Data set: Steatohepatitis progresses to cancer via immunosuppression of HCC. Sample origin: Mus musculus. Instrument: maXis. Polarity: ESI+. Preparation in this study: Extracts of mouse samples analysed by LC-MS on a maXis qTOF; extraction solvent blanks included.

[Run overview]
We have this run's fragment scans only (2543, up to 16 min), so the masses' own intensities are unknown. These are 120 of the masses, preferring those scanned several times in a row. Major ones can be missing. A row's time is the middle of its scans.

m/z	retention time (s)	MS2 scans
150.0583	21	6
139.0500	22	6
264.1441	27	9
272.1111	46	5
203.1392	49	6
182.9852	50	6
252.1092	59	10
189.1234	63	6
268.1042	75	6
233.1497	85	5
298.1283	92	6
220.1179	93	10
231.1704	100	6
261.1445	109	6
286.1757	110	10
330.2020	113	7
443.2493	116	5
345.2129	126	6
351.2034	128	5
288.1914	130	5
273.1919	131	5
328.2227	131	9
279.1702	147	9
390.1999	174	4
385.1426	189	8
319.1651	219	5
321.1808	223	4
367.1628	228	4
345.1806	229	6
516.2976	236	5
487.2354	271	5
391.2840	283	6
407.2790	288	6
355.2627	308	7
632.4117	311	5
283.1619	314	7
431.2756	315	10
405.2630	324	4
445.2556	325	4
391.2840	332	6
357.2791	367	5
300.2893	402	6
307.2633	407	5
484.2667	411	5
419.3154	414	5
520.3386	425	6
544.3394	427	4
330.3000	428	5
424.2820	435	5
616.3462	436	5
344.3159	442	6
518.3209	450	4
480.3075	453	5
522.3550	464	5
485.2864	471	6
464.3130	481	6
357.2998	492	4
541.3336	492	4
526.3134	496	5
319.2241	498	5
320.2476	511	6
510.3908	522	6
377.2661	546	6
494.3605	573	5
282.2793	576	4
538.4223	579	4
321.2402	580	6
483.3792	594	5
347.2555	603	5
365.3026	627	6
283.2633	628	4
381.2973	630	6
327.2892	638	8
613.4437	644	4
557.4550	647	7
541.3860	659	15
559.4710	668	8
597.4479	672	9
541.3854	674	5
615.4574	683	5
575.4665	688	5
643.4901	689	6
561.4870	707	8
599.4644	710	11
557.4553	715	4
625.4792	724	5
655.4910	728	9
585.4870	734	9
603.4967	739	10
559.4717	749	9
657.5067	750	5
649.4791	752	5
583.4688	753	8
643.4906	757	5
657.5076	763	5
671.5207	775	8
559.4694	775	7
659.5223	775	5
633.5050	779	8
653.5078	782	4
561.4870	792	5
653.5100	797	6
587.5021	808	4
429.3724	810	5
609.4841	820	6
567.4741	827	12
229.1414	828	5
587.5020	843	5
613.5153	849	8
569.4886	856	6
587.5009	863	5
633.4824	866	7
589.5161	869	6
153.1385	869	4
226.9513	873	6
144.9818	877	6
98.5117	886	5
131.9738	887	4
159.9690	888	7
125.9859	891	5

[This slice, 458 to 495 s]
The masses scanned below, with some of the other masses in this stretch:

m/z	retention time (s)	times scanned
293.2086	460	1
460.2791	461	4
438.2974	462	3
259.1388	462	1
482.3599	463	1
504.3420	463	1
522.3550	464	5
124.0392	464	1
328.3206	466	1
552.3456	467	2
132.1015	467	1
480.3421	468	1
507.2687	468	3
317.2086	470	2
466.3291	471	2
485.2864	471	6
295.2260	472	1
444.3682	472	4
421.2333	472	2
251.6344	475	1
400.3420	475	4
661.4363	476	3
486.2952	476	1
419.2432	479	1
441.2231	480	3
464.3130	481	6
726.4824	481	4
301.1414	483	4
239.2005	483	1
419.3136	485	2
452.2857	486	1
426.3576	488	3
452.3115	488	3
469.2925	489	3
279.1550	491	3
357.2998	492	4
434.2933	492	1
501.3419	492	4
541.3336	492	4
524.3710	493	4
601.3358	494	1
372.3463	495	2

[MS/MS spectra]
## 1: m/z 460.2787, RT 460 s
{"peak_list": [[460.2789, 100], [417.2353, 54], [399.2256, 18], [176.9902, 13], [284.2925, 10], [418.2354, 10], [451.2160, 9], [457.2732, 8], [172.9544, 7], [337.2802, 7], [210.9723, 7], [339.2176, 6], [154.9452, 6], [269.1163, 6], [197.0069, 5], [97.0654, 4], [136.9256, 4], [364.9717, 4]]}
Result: Tentatively the lipid LPE O-16:1 (C21H44NO6P, [M+Na]+).

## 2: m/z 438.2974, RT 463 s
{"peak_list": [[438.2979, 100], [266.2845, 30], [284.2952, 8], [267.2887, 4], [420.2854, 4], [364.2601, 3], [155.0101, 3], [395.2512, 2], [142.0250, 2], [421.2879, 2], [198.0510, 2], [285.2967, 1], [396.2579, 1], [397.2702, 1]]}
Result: Elutes with scan 1, and together they fit one molecule, C21H44NO6P, as [M+Na]+ there and [M+H]+ here. Tentative: LPE O-16:1 (C21H44NO6P, [M+H]+). Belongs to ether lysophosphatidylethanolamine.
Peak assignments:
155.0101: C3H8O5P+
266.2845: C18H36N+
284.2952: C18H38NO+
364.2601: C18H39NO4P+
420.2854: C21H43NO5P+
438.2979: C21H45NO6P+ precursor

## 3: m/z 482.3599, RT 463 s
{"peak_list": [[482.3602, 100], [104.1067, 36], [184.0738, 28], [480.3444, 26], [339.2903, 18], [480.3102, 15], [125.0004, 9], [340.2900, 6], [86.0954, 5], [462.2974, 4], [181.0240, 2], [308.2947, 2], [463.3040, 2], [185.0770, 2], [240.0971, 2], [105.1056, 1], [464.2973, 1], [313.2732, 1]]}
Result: Probably LPC O-16:0, C24H52NO6P, as [M+H]+. Estimated probability 0.73.
Peak assignments:
86.0954: C5H12N+
104.1067: C5H14NO+
125.0004: C2H6O4P+
184.0738: C5H15NO4P+
339.2903: C21H39O3+
482.3602: C24H53NO6P+ precursor

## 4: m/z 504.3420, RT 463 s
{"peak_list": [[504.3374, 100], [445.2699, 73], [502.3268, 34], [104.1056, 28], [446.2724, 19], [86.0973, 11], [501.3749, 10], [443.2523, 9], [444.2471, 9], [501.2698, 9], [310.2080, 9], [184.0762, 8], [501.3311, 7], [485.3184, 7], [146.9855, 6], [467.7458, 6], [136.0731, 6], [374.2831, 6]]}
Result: Comes out with scan 3, and the two masses fit one molecule, C24H52NO6P, as [M+H]+ there and [M+Na]+ here. Without that clue: Neutral losses: C3H9N to 445.2699.

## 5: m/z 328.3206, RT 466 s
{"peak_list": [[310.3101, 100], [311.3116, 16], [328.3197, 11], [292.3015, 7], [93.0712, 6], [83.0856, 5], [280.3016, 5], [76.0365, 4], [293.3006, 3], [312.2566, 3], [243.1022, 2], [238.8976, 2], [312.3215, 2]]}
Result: Ion C20H42NO2+, likely [M+H]+ of C20H41NO2; structure open. A better scan would help confirm this. Estimated probability 0.78.
Peak assignments:
83.0856: C6H11+
310.3101: C20H40NO+
328.3197: C20H42NO2+ precursor

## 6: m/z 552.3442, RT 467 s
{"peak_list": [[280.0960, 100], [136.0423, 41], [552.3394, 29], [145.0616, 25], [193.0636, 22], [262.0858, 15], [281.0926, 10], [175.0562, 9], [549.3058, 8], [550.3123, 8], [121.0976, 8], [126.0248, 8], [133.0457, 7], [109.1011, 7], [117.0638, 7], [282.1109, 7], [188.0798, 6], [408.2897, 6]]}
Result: Ion formula probably C30H51NO6P+. Another ion of the same compound would help confirm this. Estimated probability 0.85.
Peak assignments:
109.1011: C8H13+
193.0636: C14H9O+
262.0858: C17H12NO2+
280.0960: C17H14NO3+
281.0926: C14H18O4P+
408.2897: C27H38NO2+
552.3394: C30H51NO6P+ precursor

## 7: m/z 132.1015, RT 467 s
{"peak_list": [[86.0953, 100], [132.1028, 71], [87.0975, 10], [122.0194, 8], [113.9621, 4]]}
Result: [M+H]+ of C6H13NO2; a weak lead is Leucine, CC(C)CC(N)C(=O)O or something close to it. Estimated probability 0.51. Likely class: Carboxylic acids and derivatives. A better scan would help confirm this.
Peak assignments:
86.0953: C5H12N+
132.1028: C6H14NO2+ precursor

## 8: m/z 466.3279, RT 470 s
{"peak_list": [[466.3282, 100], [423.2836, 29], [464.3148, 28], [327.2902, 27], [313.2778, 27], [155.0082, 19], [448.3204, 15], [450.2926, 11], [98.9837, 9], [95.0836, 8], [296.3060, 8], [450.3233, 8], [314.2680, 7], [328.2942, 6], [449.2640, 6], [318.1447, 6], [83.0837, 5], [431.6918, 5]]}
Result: Ion formula probably C23H49NO6P+. A better scan would help confirm this.

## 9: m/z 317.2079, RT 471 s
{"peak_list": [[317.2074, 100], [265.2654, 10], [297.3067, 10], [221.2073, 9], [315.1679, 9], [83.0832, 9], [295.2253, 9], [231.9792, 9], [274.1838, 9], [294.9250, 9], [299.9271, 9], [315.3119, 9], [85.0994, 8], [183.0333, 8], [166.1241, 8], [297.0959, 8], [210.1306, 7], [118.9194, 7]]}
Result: The ion is C18H30NaO3+. Another ion of the same compound would help confirm this.

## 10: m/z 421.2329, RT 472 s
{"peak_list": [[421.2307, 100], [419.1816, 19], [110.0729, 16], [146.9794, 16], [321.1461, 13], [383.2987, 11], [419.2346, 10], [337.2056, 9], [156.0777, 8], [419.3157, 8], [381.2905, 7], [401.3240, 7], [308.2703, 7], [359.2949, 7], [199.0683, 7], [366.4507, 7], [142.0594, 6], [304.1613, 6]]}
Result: Ion formula probably C18H39NaO7P+. A better scan would help confirm this.

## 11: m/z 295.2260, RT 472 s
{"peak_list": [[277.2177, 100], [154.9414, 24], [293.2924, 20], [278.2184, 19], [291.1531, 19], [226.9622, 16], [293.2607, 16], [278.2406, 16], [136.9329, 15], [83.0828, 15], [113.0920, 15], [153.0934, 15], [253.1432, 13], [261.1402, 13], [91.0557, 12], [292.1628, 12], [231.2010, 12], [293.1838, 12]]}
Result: The ion is C18H31O3+. A better scan would help confirm this. Some main peaks are unassigned, so the spectrum may be mixed.

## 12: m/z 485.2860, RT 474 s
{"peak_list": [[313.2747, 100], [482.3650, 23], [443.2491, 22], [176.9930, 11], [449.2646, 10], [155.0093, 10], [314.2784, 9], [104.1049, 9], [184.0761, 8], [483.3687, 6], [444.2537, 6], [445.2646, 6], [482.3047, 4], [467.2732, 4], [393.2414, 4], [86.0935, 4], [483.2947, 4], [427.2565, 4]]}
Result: Probably LPG 16:0, C22H45O9P, as [M+H]+. A better scan would help confirm this. Estimated probability 0.70.
Peak assignments:
155.0093: C3H8O5P+
313.2747: C19H37O3+
449.2646: C22H42O7P+

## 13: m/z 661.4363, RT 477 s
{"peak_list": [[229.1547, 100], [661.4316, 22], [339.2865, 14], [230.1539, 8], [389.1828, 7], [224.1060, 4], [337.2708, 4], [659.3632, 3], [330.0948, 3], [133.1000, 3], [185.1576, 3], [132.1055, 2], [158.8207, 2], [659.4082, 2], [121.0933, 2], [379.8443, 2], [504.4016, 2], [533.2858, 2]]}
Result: Ion formula probably C36H61N4O5S+. A better scan would help confirm this. Estimated probability 0.72.
Peak assignments:
229.1547: C11H21N2O3+
230.1539: C15H20NO+
389.1828: C19H25N4O5+
661.4316: C36H61N4O5S+ precursor

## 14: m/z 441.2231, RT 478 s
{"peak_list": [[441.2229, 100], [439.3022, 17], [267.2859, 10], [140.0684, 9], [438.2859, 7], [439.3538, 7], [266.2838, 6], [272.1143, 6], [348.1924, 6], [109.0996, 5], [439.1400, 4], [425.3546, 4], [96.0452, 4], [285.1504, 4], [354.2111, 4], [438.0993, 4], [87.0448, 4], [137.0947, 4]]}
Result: Ion formula probably C24H34NaO6+. A better scan would help confirm this.

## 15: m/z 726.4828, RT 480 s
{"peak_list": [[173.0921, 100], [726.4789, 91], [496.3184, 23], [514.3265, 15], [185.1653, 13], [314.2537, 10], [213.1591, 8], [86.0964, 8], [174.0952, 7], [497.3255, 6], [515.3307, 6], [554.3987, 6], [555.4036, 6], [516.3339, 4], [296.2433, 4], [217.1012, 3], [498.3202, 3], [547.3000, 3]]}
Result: Fragments with one fitting formula: 173.0921 C7H13N2O3+, 86.0964 C5H12N+.

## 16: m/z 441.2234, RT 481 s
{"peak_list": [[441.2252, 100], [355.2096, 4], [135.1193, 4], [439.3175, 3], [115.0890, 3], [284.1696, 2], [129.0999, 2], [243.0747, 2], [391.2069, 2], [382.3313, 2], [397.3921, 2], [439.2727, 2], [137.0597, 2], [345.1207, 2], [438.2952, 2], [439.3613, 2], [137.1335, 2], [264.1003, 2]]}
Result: Ion formula probably C24H34NaO6+. A better scan would help confirm this.

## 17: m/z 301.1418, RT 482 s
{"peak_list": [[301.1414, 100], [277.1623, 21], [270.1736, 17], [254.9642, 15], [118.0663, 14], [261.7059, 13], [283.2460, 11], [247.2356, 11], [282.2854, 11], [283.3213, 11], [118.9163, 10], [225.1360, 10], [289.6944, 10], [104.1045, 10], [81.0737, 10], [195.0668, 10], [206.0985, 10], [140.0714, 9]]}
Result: Ion formula probably C16H22NaO4+. A better scan would help confirm this. Some main peaks are unassigned, so the spectrum may be mixed.

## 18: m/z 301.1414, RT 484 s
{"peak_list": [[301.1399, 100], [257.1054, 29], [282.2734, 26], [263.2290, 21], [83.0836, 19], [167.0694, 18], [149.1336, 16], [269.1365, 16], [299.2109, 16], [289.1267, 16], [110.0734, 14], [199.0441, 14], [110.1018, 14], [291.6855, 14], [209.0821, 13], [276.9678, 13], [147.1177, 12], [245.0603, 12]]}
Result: Ion formula probably C16H22NaO4+. A better scan would help confirm this. Some main peaks are unassigned, so the spectrum may be mixed.

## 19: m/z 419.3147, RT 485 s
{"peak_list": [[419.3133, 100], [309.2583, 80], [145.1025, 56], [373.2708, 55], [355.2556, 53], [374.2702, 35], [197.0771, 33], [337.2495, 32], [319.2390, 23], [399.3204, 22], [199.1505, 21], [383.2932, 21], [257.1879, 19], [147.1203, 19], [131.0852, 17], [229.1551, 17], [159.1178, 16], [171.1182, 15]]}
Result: Ion formula probably C26H43O4+.

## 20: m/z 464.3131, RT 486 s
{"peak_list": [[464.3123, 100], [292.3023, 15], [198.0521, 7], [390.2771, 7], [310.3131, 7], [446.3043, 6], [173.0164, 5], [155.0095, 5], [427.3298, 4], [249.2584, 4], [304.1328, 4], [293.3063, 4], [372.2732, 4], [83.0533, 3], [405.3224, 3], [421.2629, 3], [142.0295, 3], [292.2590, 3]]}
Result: The ion is C23H47NO6P+.

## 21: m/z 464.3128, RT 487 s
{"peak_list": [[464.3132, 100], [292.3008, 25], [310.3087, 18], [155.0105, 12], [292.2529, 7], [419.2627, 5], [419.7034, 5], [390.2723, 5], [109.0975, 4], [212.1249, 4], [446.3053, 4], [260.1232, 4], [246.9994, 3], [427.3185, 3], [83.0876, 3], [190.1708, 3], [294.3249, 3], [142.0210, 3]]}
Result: The ion is C23H47NO6P+.

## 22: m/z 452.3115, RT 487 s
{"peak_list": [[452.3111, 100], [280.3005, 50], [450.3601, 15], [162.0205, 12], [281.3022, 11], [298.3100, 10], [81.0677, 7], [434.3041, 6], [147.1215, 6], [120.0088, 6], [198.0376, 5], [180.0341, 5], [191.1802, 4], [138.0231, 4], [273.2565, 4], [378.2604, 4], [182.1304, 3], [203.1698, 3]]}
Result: Ion formula probably C22H47NO6P+. A better scan would help confirm this. Estimated probability 0.81.
Peak assignments:
273.2565: C20H33+
280.3005: C19H38N+
298.3100: C19H40NO+
434.3041: C22H45NO5P+
452.3111: C22H47NO6P+ precursor

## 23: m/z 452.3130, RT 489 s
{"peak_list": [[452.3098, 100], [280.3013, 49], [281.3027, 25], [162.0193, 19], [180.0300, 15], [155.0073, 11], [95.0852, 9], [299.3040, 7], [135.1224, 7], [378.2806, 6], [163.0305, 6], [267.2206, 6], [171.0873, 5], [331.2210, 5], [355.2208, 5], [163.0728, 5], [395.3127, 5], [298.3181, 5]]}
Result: Fragments with one fitting formula: 171.0873 C6H11N4O2+, 95.0852 C7H11+.

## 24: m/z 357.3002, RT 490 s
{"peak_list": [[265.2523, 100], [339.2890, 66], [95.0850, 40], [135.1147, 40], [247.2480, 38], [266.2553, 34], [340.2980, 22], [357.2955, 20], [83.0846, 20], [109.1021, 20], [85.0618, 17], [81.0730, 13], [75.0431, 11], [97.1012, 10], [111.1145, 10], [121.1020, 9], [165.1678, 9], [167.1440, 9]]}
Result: Ion C21H41O4+, likely [M+H]+ of C21H40O4; structure open. A better scan would help confirm this. Estimated probability 0.75.
Peak assignments:
75.0431: C3H7O2+
83.0846: C6H11+
95.0850: C7H11+
97.1012: C7H13+
265.2523: C18H33O+
339.2890: C21H39O3+
357.2955: C21H41O4+ precursor

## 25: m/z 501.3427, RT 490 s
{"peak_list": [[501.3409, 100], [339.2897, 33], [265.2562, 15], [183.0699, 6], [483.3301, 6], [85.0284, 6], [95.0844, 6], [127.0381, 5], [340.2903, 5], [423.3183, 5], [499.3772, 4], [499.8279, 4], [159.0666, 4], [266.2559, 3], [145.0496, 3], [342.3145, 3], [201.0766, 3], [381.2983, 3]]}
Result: Ion C27H49O8+, likely [M+H]+ of C27H48O8; structure open. Estimated probability 0.71.
Peak assignments:
85.0284: C4H5O2+
95.0844: C7H11+
127.0381: C6H7O3+
145.0496: C6H9O4+
339.2897: C21H39O3+
381.2983: C23H41O4+
483.3301: C27H47O7+
501.3409: C27H49O8+ precursor
Chance of each structure for C27H48O8 [M+H]+:
2,3-diacetyloxypropyl 12-acetyloxyoctadecanoate, CCCCCCC(CCCCCCCCCCC(=O)OCC(COC(C)=O)OC(C)=O)OC(C)=O (17%)
other (83%)

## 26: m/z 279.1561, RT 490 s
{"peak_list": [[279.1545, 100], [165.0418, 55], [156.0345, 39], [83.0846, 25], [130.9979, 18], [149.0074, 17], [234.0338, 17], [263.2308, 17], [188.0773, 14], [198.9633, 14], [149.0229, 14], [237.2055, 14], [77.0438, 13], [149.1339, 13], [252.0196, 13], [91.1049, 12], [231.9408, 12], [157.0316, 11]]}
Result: No annotation.

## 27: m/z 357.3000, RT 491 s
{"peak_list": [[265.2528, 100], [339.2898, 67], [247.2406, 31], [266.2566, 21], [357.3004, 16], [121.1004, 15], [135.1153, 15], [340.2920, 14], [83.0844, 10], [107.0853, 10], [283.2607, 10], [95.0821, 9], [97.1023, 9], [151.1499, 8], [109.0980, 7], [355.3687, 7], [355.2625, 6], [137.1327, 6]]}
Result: Ion C21H41O4+, likely [M+H]+ of C21H40O4; structure open. A better scan would help confirm this. Estimated probability 0.75.
Peak assignments:
107.0853: C8H11+
121.1004: C9H13+
137.1327: C10H17+
247.2406: C18H31+
265.2528: C18H33O+
339.2898: C21H39O3+
357.3004: C21H41O4+ precursor

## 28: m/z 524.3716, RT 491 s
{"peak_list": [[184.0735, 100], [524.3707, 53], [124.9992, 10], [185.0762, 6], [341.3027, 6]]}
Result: The ion is C26H55NO7P+. A better scan would help confirm this. Estimated probability 0.96.
Peak assignments:
124.9992: C2H6O4P+
184.0735: C5H15NO4P+
524.3707: C26H55NO7P+ precursor

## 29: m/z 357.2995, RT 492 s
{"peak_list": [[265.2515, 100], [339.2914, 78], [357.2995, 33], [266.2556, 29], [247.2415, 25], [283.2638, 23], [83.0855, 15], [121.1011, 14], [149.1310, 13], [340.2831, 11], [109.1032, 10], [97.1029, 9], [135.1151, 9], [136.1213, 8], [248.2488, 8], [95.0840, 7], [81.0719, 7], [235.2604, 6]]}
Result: Ion C21H41O4+, likely [M+H]+ of C21H40O4; structure open. A better scan would help confirm this. Estimated probability 0.75.
Peak assignments:
83.0855: C6H11+
121.1011: C9H13+
247.2415: C18H31+
265.2515: C18H33O+
283.2638: C18H35O2+
357.2995: C21H41O4+ precursor

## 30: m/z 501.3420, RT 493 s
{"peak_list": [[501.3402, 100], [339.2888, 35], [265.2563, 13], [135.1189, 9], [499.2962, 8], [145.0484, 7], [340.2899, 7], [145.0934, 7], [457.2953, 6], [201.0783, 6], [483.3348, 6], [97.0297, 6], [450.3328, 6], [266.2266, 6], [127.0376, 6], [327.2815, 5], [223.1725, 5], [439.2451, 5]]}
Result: Ion formula probably C27H49O8+.

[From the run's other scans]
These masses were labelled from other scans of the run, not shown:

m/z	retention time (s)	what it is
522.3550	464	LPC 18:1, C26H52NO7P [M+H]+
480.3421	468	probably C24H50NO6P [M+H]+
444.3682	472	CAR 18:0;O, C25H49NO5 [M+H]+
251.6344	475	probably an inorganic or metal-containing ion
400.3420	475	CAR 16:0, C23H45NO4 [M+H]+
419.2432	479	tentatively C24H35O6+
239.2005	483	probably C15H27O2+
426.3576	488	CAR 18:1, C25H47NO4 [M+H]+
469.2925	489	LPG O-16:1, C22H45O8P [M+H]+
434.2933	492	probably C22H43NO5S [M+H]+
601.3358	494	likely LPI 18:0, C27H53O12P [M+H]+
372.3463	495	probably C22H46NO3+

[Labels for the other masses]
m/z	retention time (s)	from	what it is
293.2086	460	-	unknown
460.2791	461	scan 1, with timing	probably [M+Na]+ of the molecule that gives 438.2974 (tentatively LPE O-16:1 or an isomer)
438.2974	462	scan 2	tentatively LPE O-16:1 or an isomer, C21H44NO6P [M+H]+
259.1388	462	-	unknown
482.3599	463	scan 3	likely LPC O-16:0, C24H52NO6P [M+H]+
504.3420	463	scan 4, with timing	probably [M+Na]+ of the molecule that gives 482.3599 (likely LPC O-16:0)
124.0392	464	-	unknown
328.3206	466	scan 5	probably C20H41NO2 [M+H]+
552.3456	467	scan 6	tentatively C30H51NO6P+
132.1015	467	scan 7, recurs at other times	tentatively Leucine or an isomer, C6H13NO2 [M+H]+ (perhaps background, or a peak's tail)
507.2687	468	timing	probably [M+Na]+ of the molecule that gives 485.2864 (likely LPG 16:0)
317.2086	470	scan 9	probably C18H30NaO3+
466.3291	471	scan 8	tentatively C23H49NO6P+
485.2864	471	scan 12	likely LPG 16:0, C22H45O9P [M+H]+
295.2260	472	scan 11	probably C18H31O3+ (the spectrum may be mixed)
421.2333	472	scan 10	tentatively C18H39NaO7P+
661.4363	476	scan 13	tentatively C36H61N4O5S+
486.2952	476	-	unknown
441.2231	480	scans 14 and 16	tentatively C24H34NaO6+
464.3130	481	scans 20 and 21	probably C23H47NO6P+
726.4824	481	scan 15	unknown
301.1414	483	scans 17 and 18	tentatively C16H22NaO4+ (the spectrum may be mixed)
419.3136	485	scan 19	tentatively C26H43O4+
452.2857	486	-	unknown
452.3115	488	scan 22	tentatively C22H47NO6P+
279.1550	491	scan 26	unknown
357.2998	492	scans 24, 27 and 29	probably C21H40O4 [M+H]+
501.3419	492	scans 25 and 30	probably C27H48O8 [M+H]+
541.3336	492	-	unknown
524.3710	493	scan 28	probably C26H55NO7P+

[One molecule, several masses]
- At 462 s, 2 masses probably come from one molecule, tentatively LPE O-16:1 or an isomer (C21H44NO6P): 438.2974 [M+H]+ and 460.2791 [M+Na]+.
- At 463 s, 2 masses probably come from one molecule, likely LPC O-16:0 (C24H52NO6P): 482.3599 [M+H]+ and 504.3420 [M+Na]+.
- At 471 s, 2 masses probably come from one molecule, likely LPG 16:0 (C22H45O9P): 485.2864 [M+H]+ and 507.2687 [M+Na]+.